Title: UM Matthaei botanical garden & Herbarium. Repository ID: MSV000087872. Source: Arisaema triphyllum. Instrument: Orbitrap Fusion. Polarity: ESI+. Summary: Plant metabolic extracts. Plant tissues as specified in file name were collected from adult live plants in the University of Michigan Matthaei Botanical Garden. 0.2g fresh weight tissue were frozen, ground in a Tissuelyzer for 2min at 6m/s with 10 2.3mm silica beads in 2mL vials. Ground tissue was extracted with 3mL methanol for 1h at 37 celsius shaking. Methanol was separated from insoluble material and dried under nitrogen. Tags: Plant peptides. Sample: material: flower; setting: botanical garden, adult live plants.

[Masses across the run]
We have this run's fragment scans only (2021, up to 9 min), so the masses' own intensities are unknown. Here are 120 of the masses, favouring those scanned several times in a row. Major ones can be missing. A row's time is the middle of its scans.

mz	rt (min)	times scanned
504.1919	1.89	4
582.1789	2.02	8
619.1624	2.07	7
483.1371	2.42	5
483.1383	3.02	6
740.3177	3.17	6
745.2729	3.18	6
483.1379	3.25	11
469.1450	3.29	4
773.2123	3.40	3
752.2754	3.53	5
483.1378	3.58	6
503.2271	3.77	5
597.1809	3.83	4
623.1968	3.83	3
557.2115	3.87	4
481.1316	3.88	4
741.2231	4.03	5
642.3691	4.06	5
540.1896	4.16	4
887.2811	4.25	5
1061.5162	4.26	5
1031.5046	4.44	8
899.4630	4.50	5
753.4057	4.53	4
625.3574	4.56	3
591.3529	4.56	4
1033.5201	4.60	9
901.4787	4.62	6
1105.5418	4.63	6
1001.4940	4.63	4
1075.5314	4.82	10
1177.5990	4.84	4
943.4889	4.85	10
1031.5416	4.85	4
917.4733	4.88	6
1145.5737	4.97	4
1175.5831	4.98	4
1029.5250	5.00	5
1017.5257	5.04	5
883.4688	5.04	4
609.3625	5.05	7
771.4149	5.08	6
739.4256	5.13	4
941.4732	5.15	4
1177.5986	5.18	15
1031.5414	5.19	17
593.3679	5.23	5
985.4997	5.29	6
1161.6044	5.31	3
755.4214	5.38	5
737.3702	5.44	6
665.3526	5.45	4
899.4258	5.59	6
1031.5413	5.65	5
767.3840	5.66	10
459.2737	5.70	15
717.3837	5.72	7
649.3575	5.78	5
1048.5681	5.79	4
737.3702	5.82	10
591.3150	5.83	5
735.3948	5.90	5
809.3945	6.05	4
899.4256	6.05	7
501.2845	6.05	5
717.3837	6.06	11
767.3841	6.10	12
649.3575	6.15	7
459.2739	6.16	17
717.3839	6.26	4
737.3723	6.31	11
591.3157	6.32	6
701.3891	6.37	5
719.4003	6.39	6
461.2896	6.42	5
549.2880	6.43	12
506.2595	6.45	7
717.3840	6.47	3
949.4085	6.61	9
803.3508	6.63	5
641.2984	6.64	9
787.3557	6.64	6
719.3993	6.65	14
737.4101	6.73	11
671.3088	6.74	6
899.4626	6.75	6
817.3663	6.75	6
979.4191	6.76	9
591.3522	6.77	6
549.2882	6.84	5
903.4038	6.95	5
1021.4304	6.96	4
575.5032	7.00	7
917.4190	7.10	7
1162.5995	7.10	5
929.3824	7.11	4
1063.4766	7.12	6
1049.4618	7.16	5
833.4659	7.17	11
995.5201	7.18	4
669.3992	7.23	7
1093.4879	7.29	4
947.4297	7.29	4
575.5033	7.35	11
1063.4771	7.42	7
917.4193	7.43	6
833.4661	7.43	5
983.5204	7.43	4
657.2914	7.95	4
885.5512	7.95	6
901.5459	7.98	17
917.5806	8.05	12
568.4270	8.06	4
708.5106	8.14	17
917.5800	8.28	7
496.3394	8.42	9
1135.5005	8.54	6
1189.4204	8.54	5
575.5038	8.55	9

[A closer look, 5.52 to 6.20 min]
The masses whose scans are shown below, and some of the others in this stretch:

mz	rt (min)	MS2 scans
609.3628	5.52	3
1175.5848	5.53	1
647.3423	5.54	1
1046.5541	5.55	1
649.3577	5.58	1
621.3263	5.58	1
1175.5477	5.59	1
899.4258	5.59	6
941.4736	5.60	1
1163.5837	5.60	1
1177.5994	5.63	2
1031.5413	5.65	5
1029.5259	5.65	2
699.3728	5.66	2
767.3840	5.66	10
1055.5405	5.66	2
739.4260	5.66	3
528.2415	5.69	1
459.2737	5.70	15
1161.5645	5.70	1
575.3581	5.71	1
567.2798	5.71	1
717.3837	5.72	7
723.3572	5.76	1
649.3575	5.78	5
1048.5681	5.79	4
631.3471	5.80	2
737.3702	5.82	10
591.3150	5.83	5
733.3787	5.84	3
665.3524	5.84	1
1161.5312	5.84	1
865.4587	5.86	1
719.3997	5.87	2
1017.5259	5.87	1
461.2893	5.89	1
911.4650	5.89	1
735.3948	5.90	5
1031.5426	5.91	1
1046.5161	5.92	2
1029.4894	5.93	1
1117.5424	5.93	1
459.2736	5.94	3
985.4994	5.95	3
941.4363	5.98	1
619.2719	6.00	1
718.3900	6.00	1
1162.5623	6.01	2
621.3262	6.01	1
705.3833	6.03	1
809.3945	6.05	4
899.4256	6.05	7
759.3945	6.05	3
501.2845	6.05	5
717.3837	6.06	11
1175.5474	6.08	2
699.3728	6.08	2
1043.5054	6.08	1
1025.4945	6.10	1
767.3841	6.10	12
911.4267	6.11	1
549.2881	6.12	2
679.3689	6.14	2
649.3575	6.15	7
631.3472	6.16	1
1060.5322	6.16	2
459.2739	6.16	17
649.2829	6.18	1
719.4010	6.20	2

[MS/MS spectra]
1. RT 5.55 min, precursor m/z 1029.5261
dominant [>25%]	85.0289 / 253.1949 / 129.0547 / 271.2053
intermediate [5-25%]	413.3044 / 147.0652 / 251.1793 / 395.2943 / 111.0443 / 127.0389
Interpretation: [M+H-H2O]+ of C51H82O22; a weak lead is CC1COC2(CC1O)OC1CC3C4CC=C5CC(OC6OC(CO)C(OC7OC(C)C(OC8OC(CO)C(O)C(O)C8O)C(O)C7O)C(O)C6OC6OC(C)C(O)C(O)C6O)CCC5(C)C4CCC3(C)C1C2C or something close to it. Class: Steroids and steroid derivatives.
Fragment ions: 85.0289: C4H5O2+ | 111.0443: C6H7O2+ | 147.0652: C6H11O4+ | 253.1949: C19H25+ | 271.2053: C19H27O+ | 395.2943: C27H39O2+ | 413.3044: C27H41O3+

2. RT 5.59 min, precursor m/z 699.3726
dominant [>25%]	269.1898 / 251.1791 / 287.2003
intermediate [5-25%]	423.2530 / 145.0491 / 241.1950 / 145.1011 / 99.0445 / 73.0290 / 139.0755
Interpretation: Ion formula probably C39H55O11+.
Fragment ions: 73.0290: C3H5O2+ | 99.0445: C5H7O2+ | 139.0755: C8H11O2+ | 145.1011: C11H13+ | 241.1950: C18H25+ | 423.2530: C27H35O4+

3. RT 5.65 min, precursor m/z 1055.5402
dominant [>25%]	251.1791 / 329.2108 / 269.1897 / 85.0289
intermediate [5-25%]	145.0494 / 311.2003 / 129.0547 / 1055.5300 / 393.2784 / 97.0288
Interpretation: Ion formula probably C53H83O21+.
Fragment ions: 85.0289: C4H5O2+ | 97.0288: C5H5O2+ | 311.2003: C21H27O2+ | 329.2108: C21H29O3+ | 393.2784: C27H37O2+ | 1055.5300: C53H83O21+ precursor

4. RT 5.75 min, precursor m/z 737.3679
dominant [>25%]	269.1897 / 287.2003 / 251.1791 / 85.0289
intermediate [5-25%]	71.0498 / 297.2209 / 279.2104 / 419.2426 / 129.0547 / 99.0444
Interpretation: By mass alone: 99.0444 C5H7O2+, 85.0289 C4H5O2+. Candidate ion formulas, none certain: C45H53O9+ 0.43. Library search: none.

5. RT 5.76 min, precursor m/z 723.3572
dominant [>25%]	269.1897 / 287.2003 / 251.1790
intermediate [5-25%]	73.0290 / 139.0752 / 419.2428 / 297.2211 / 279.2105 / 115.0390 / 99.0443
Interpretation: Ion formula probably C37H55O14+.
Fragment ions: 73.0290: C3H5O2+ | 99.0443: C5H7O2+ | 115.0390: C5H7O3+ | 139.0752: C8H11O2+ | 279.2105: C21H27+ | 297.2211: C21H29O+ | 419.2428: C24H35O6+

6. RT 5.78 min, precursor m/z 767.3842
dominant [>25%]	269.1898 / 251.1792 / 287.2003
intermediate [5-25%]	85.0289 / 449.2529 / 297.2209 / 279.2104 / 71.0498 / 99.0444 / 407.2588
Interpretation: Composition C39H59O15+; not identified further.
Fragment ions: 71.0498: C4H7O+ | 85.0289: C4H5O2+ | 99.0444: C5H7O2+ | 279.2104: C21H27+ | 297.2209: C21H29O+ | 407.2588: C27H35O3+ | 449.2529: C25H37O7+

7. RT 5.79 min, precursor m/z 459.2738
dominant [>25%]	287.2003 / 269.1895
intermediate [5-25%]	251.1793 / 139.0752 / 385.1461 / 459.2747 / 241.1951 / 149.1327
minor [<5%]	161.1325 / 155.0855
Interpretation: Composition C27H39O6+; not identified further. Class: Steroids and steroid derivatives.
Fragment ions: 139.0752: C8H11O2+ | 149.1327: C11H17+ | 161.1325: C12H17+ | 241.1951: C18H25+ | 459.2747: C27H39O6+ precursor

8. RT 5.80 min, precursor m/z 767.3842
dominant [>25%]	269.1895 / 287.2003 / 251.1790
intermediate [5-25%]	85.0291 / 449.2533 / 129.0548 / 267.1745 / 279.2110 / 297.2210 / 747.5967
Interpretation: Composition C39H59O15+; not identified further.
Fragment ions: 85.0291: C4H5O2+ | 267.1745: C19H23O+ | 279.2110: C21H27+ | 297.2210: C21H29O+ | 449.2533: C25H37O7+

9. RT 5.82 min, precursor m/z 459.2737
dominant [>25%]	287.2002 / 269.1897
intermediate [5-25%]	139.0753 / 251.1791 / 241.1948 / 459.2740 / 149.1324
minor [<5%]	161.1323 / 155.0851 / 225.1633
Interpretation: Composition C27H39O6+; not identified further.
Fragment ions: 139.0753: C8H11O2+ | 149.1324: C11H17+ | 241.1948: C18H25+ | 459.2740: C27H39O6+ precursor

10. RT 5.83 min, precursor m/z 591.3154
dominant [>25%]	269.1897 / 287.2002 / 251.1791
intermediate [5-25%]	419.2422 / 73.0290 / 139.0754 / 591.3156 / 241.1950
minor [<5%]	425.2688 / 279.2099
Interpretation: Composition C32H47O10+; not identified further.
Fragment ions: 73.0290: C3H5O2+ | 139.0754: C8H11O2+ | 241.1950: C18H25+ | 279.2099: C21H27+ | 419.2422: C24H35O6+ | 425.2688: C27H37O4+ | 591.3156: C32H47O10+ precursor

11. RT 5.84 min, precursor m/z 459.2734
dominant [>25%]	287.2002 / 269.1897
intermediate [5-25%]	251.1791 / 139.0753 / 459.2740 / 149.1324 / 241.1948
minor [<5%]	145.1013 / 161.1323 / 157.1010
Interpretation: Composition C27H39O6+; not identified further.
Fragment ions: 139.0753: C8H11O2+ | 149.1324: C11H17+ | 241.1948: C18H25+ | 459.2740: C27H39O6+ precursor

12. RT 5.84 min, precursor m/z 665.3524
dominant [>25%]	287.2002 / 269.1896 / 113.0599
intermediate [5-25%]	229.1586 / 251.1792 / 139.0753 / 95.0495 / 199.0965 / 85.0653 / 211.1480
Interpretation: Composition C35H53O12+; not identified further.
Fragment ions: 85.0653: C5H9O+ | 95.0495: C6H7O+ | 113.0599: C6H9O2+ | 139.0753: C8H11O2+ | 199.0965: C10H15O4+ | 211.1480: C16H19+ | 229.1586: C16H21O+

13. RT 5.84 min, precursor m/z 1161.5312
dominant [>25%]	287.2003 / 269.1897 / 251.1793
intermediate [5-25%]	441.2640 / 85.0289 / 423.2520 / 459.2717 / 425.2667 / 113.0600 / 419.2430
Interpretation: Composition C55H85O26+; not identified further. Another ion of the same compound would help confirm this.
Fragment ions: 85.0289: C4H5O2+ | 113.0600: C6H9O2+ | 419.2430: C24H35O6+ | 423.2520: C27H35O4+ | 441.2640: C27H37O5+

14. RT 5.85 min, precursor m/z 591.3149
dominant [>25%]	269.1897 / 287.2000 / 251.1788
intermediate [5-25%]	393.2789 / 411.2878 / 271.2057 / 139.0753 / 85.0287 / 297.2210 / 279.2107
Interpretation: Composition C32H47O10+; not identified further.
Fragment ions: 85.0287: C4H5O2+ | 139.0753: C8H11O2+ | 271.2057: C19H27O+ | 279.2107: C21H27+ | 297.2210: C21H29O+ | 393.2789: C27H37O2+

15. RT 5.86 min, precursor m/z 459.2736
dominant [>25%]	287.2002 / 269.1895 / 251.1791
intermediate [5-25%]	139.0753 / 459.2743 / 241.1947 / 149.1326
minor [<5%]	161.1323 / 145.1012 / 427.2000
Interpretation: Composition C27H39O6+; not identified further. Class: Steroids and steroid derivatives.
Fragment ions: 139.0753: C8H11O2+ | 149.1326: C11H17+ | 241.1947: C18H25+ | 459.2743: C27H39O6+ precursor

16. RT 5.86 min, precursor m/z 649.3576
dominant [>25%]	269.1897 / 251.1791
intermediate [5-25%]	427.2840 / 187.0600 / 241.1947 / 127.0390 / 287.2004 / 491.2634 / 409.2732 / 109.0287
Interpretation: C35H53O11+; most likely C35H52O11 as [M+H]+. No structure assigned.
Fragment ions: 109.0287: C6H5O2+ | 187.0600: C8H11O5+ | 241.1947: C18H25+ | 409.2732: C27H37O3+ | 427.2840: C27H39O4+ | 491.2634: C27H39O8+

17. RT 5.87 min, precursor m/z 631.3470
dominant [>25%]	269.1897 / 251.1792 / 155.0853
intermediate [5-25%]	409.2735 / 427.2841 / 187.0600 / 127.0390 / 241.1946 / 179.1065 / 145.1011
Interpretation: Elutes with scan 16, and together they fit one molecule, C35H52O11, as [M+H]+ there and [M+H-H2O]+ here. That would make the ion C35H51O10+.
Fragment ions: 145.1011: C11H13+ | 155.0853: C12H11+ | 179.1065: C11H15O2+ | 187.0600: C8H11O5+ | 241.1946: C18H25+ | 409.2735: C27H37O3+ | 427.2841: C27H39O4+

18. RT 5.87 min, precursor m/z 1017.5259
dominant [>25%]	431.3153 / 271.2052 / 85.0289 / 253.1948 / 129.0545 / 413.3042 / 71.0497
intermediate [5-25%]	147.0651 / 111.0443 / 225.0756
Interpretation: Composition C50H81O21+; not identified further.
Fragment ions: 71.0497: C4H7O+ | 85.0289: C4H5O2+ | 111.0443: C6H7O2+ | 147.0651: C6H11O4+ | 225.0756: C11H13O5+ | 253.1948: C19H25+ | 271.2052: C19H27O+ | 413.3042: C27H41O3+ | 431.3153: C27H43O4+

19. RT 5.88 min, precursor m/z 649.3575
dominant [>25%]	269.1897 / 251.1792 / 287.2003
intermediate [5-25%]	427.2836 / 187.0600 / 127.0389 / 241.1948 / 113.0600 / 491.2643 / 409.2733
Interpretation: C35H53O11+; most likely C35H52O11 as [M+H]+. No structure assigned.
Fragment ions: 113.0600: C6H9O2+ | 187.0600: C8H11O5+ | 241.1948: C18H25+ | 409.2733: C27H37O3+ | 427.2836: C27H39O4+ | 491.2643: C27H39O8+

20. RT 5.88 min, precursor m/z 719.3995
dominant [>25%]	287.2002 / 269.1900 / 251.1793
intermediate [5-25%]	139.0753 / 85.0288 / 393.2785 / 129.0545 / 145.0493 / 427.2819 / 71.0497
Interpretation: Composition C39H59O12+; not identified further. This scan alone may not settle the call.
Fragment ions: 71.0497: C4H7O+ | 85.0288: C4H5O2+ | 139.0753: C8H11O2+ | 393.2785: C27H37O2+

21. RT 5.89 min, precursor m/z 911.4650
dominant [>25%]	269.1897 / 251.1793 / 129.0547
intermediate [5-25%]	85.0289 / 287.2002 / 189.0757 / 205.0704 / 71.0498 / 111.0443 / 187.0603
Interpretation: Composition C46H71O18+; not identified further.
Fragment ions: 71.0498: C4H7O+ | 85.0289: C4H5O2+ | 111.0443: C6H7O2+ | 187.0603: C8H11O5+ | 189.0757: C8H13O5+ | 205.0704: C8H13O6+

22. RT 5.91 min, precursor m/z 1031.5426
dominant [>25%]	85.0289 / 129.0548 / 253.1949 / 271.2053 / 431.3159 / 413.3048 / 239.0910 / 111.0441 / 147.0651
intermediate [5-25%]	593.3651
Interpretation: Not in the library, but it fragments like Pennogenin rahamnosyl chacotrioside (CC1CCC2(OC1)OC1CC3C4CC=C5CC(OC6OC(CO)C(OC7OC(C)C(OC8OC(C)C(O)C(O)C8O)C(O)C7O)C(O)C6OC6OC(C)C(O)C(O)C6O)CCC5(C)C4CCC3(C)C1C2C) offset by +15.9949 = +O. Ion C51H83O21+, neutral C51H82O21. The link is tentative.
Fragment ions: 85.0289: C4H5O2+ | 111.0441: C6H7O2+ | 147.0651: C6H11O4+ | 239.0910: C12H15O5+ | 253.1949: C19H25+ | 271.2053: C19H27O+ | 413.3048: C27H41O3+ | 431.3159: C27H43O4+

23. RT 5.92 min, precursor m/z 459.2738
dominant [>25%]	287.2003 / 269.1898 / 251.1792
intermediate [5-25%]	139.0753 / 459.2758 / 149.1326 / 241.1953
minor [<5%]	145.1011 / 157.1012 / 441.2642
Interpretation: Composition C27H39O6+; not identified further.
Fragment ions: 139.0753: C8H11O2+ | 149.1326: C11H17+ | 241.1953: C18H25+ | 459.2758: C27H39O6+ precursor

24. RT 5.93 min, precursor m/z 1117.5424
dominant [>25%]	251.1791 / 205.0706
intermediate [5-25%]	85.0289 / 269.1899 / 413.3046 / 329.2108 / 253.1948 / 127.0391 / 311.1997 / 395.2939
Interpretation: Composition C54H85O24+; not identified further. Class: Steroids and steroid derivatives.
Fragment ions: 85.0289: C4H5O2+ | 205.0706: C8H13O6+ | 253.1948: C19H25+ | 311.1997: C21H27O2+ | 329.2108: C21H29O3+ | 395.2939: C27H39O2+ | 413.3046: C27H41O3+

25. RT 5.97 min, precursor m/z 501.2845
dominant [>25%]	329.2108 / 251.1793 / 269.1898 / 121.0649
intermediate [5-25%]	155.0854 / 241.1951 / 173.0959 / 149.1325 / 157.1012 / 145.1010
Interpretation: Ion formula probably C29H41O7+.
Fragment ions: 121.0649: C8H9O+ | 145.1010: C11H13+ | 149.1325: C11H17+ | 155.0854: C12H11+ | 157.1012: C12H13+ | 173.0959: C12H13O+ | 241.1951: C18H25+ | 329.2108: C21H29O3+

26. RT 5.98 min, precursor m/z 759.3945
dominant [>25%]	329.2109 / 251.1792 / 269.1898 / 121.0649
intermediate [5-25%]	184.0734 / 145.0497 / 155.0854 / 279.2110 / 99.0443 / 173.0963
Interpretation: Ion formula probably C41H59O13+.
Fragment ions: 99.0443: C5H7O2+ | 121.0649: C8H9O+ | 155.0854: C12H11+ | 173.0963: C12H13O+ | 279.2110: C21H27+ | 329.2109: C21H29O3+

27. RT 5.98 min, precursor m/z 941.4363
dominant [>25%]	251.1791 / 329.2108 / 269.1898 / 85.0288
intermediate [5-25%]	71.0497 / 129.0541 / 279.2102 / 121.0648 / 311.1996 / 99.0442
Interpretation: C46H69O20+; most likely C46H68O20 as [M+H]+. No structure assigned.
Fragment ions: 71.0497: C4H7O+ | 85.0288: C4H5O2+ | 99.0442: C5H7O2+ | 121.0648: C8H9O+ | 279.2102: C21H27+ | 329.2108: C21H29O3+

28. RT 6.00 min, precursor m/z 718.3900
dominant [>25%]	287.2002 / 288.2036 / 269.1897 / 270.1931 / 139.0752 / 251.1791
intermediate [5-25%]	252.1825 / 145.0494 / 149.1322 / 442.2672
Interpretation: By mass alone: 149.1322 C11H17+. Candidate ion formulas, none certain: C37H56N3O11+ 0.15. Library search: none.

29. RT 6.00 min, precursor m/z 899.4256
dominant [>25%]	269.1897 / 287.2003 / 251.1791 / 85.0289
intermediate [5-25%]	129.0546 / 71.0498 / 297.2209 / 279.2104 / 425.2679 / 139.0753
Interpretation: Ion formula probably C44H67O19+.
Fragment ions: 71.0498: C4H7O+ | 85.0289: C4H5O2+ | 139.0753: C8H11O2+ | 279.2104: C21H27+ | 297.2209: C21H29O+ | 425.2679: C27H37O4+

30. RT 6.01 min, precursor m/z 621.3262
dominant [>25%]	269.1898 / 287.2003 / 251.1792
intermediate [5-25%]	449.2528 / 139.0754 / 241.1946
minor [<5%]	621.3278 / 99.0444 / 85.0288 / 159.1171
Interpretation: Composition C33H49O11+; not identified further. Class: Steroids and steroid derivatives.
Fragment ions: 99.0444: C5H7O2+ | 139.0754: C8H11O2+ | 241.1946: C18H25+ | 449.2528: C25H37O7+ | 621.3278: C33H49O11+ precursor

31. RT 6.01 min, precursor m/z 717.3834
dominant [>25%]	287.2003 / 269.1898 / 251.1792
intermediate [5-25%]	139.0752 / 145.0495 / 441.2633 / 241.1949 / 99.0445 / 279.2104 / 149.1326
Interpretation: Ion formula probably C39H57O12+. Another ion of the same compound would help confirm this.
Fragment ions: 99.0445: C5H7O2+ | 139.0752: C8H11O2+ | 149.1326: C11H17+ | 241.1949: C18H25+ | 279.2104: C21H27+ | 441.2633: C27H37O5+

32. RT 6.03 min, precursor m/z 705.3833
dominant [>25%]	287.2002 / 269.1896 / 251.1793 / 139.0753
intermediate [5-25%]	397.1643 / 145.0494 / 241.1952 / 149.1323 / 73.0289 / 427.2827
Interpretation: Ion formula probably C38H57O12+.
Fragment ions: 73.0289: C3H5O2+ | 139.0753: C8H11O2+ | 149.1323: C11H17+ | 241.1952: C18H25+ | 397.1643: C23H25O6+

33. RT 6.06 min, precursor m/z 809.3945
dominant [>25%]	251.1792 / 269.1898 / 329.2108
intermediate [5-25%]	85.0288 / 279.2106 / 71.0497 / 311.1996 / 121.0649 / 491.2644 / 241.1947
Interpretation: Ion formula probably C41H61O16+.
Fragment ions: 71.0497: C4H7O+ | 85.0288: C4H5O2+ | 121.0649: C8H9O+ | 241.1947: C18H25+ | 279.2106: C21H27+ | 311.1996: C21H27O2+ | 329.2108: C21H29O3+ | 491.2644: C27H39O8+

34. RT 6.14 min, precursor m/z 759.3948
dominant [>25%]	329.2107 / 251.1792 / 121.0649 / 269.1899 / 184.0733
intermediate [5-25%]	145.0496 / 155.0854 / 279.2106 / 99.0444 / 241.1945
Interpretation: Ion formula probably C41H59O13+.
Fragment ions: 99.0444: C5H7O2+ | 121.0649: C8H9O+ | 155.0854: C12H11+ | 241.1945: C18H25+ | 279.2106: C21H27+ | 329.2107: C21H29O3+

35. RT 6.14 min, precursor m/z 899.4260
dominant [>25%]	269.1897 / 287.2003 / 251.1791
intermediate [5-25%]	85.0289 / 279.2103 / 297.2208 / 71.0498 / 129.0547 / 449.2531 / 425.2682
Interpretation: Ion formula probably C44H67O19+.
Fragment ions: 71.0498: C4H7O+ | 85.0289: C4H5O2+ | 279.2103: C21H27+ | 297.2208: C21H29O+ | 425.2682: C27H37O4+ | 449.2531: C25H37O7+

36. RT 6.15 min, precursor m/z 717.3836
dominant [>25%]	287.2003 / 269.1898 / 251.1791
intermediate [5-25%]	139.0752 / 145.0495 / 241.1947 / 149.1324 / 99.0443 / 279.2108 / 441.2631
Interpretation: Candidate ion formulas, none certain: C39H57O12+ 0.71. The first would be C39H56O12 as [M+H]+. Assuming C39H57O12+: fragment formulas: 441.2631 C27H37O5+, 279.2108 C21H27+, 241.1947 C18H25+, 149.1324 C11H17+, 139.0752 C8H11O2+, 99.0443 C5H7O2+. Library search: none.

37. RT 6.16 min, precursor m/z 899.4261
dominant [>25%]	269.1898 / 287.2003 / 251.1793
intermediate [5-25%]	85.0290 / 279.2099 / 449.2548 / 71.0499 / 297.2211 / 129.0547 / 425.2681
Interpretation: Ion formula probably C44H67O19+.
Fragment ions: 71.0499: C4H7O+ | 85.0290: C4H5O2+ | 279.2099: C21H27+ | 297.2211: C21H29O+ | 425.2681: C27H37O4+ | 449.2548: C25H37O7+

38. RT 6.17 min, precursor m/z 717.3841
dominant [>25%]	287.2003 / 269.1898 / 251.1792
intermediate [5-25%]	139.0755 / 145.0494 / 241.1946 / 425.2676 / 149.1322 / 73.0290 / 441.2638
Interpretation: Candidate ion formulas, none certain: C39H57O12+ 0.69. The first would be C39H56O12 as [M+H]+. Assuming C39H57O12+: peaks explained: 441.2638 C27H37O5+, 425.2676 C27H37O4+, 241.1946 C18H25+, 149.1322 C11H17+, 139.0755 C8H11O2+, 73.0290 C3H5O2+. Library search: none.

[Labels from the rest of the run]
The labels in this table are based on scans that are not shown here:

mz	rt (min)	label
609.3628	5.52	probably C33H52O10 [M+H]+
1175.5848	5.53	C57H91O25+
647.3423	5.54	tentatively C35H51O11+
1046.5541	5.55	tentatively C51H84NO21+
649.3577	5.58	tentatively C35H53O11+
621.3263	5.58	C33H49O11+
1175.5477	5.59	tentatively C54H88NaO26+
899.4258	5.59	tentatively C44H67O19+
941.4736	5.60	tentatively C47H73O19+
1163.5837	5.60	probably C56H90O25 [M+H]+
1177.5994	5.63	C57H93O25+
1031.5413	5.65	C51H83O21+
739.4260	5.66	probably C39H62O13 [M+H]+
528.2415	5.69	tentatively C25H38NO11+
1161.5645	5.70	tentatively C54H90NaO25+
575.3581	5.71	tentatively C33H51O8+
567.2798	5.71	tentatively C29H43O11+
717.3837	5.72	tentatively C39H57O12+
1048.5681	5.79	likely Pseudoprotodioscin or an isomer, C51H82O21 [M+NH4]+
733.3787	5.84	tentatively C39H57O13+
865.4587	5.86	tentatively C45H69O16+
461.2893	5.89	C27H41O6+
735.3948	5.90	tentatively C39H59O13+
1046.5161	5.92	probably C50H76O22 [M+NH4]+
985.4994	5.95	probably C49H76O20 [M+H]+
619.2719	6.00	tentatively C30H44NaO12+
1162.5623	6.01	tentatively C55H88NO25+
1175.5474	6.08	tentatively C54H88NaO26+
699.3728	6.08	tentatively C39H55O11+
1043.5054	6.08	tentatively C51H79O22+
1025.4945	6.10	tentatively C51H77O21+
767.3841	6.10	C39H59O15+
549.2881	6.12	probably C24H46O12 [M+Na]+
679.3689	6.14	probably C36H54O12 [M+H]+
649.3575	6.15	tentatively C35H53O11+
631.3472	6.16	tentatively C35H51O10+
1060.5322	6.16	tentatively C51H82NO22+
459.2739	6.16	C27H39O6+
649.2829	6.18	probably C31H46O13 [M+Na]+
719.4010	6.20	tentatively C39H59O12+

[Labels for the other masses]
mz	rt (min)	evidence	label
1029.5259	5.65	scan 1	tentatively CC1COC2(CC1O)OC1CC3C4CC=C5CC(OC6OC(CO)C(OC7OC(C)C(OC8OC(CO)C(O)C(O)C8O)C(O)C7O)C(O)C6OC6OC(C)C(O)C(O)C6O)CCC5(C)C4CCC3(C)C1C2C or an isomer, C51H82O22 [M+H-H2O]+
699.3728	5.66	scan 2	tentatively C39H55O11+
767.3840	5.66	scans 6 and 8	C39H59O15+
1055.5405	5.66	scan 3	tentatively C53H83O21+
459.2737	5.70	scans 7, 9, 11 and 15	C27H39O6+
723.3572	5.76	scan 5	tentatively C37H55O14+
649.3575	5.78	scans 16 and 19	probably C35H52O11 [M+H]+
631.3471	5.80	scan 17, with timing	probably [M+H-H2O]+ of the molecule that gives 649.3575 (C35H52O11)
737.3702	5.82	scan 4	unlabelled
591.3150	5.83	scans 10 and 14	C32H47O10+
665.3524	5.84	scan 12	C35H53O12+
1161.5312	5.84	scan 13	probably C55H85O26+
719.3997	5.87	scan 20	probably C39H59O12+
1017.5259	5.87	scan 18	C50H81O21+
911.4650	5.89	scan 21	C46H71O18+
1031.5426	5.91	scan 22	C51H83O21+
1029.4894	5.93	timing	probably [M+H]+ of the molecule that gives 1046.5161 (C50H76O22)
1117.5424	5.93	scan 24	C54H85O24+
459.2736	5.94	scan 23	C27H39O6+
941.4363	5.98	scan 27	probably C46H68O20 [M+H]+
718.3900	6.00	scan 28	unlabelled
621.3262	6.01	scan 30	C33H49O11+
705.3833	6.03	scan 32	tentatively C38H57O12+
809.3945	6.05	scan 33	tentatively C41H61O16+
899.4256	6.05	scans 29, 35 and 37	tentatively C44H67O19+
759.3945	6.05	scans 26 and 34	tentatively C41H59O13+
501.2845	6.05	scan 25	tentatively C29H41O7+
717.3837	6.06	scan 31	tentatively C39H57O12+
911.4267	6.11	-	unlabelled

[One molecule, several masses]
- At 5.78 min, 2 masses probably come from one molecule, C35H52O11: 649.3575 [M+H]+ and 631.3471 [M+H-H2O]+.
- At 5.92 min, 2 masses probably come from one molecule, C50H76O22: 1046.5161 [M+NH4]+ and 1029.4894 [M+H]+.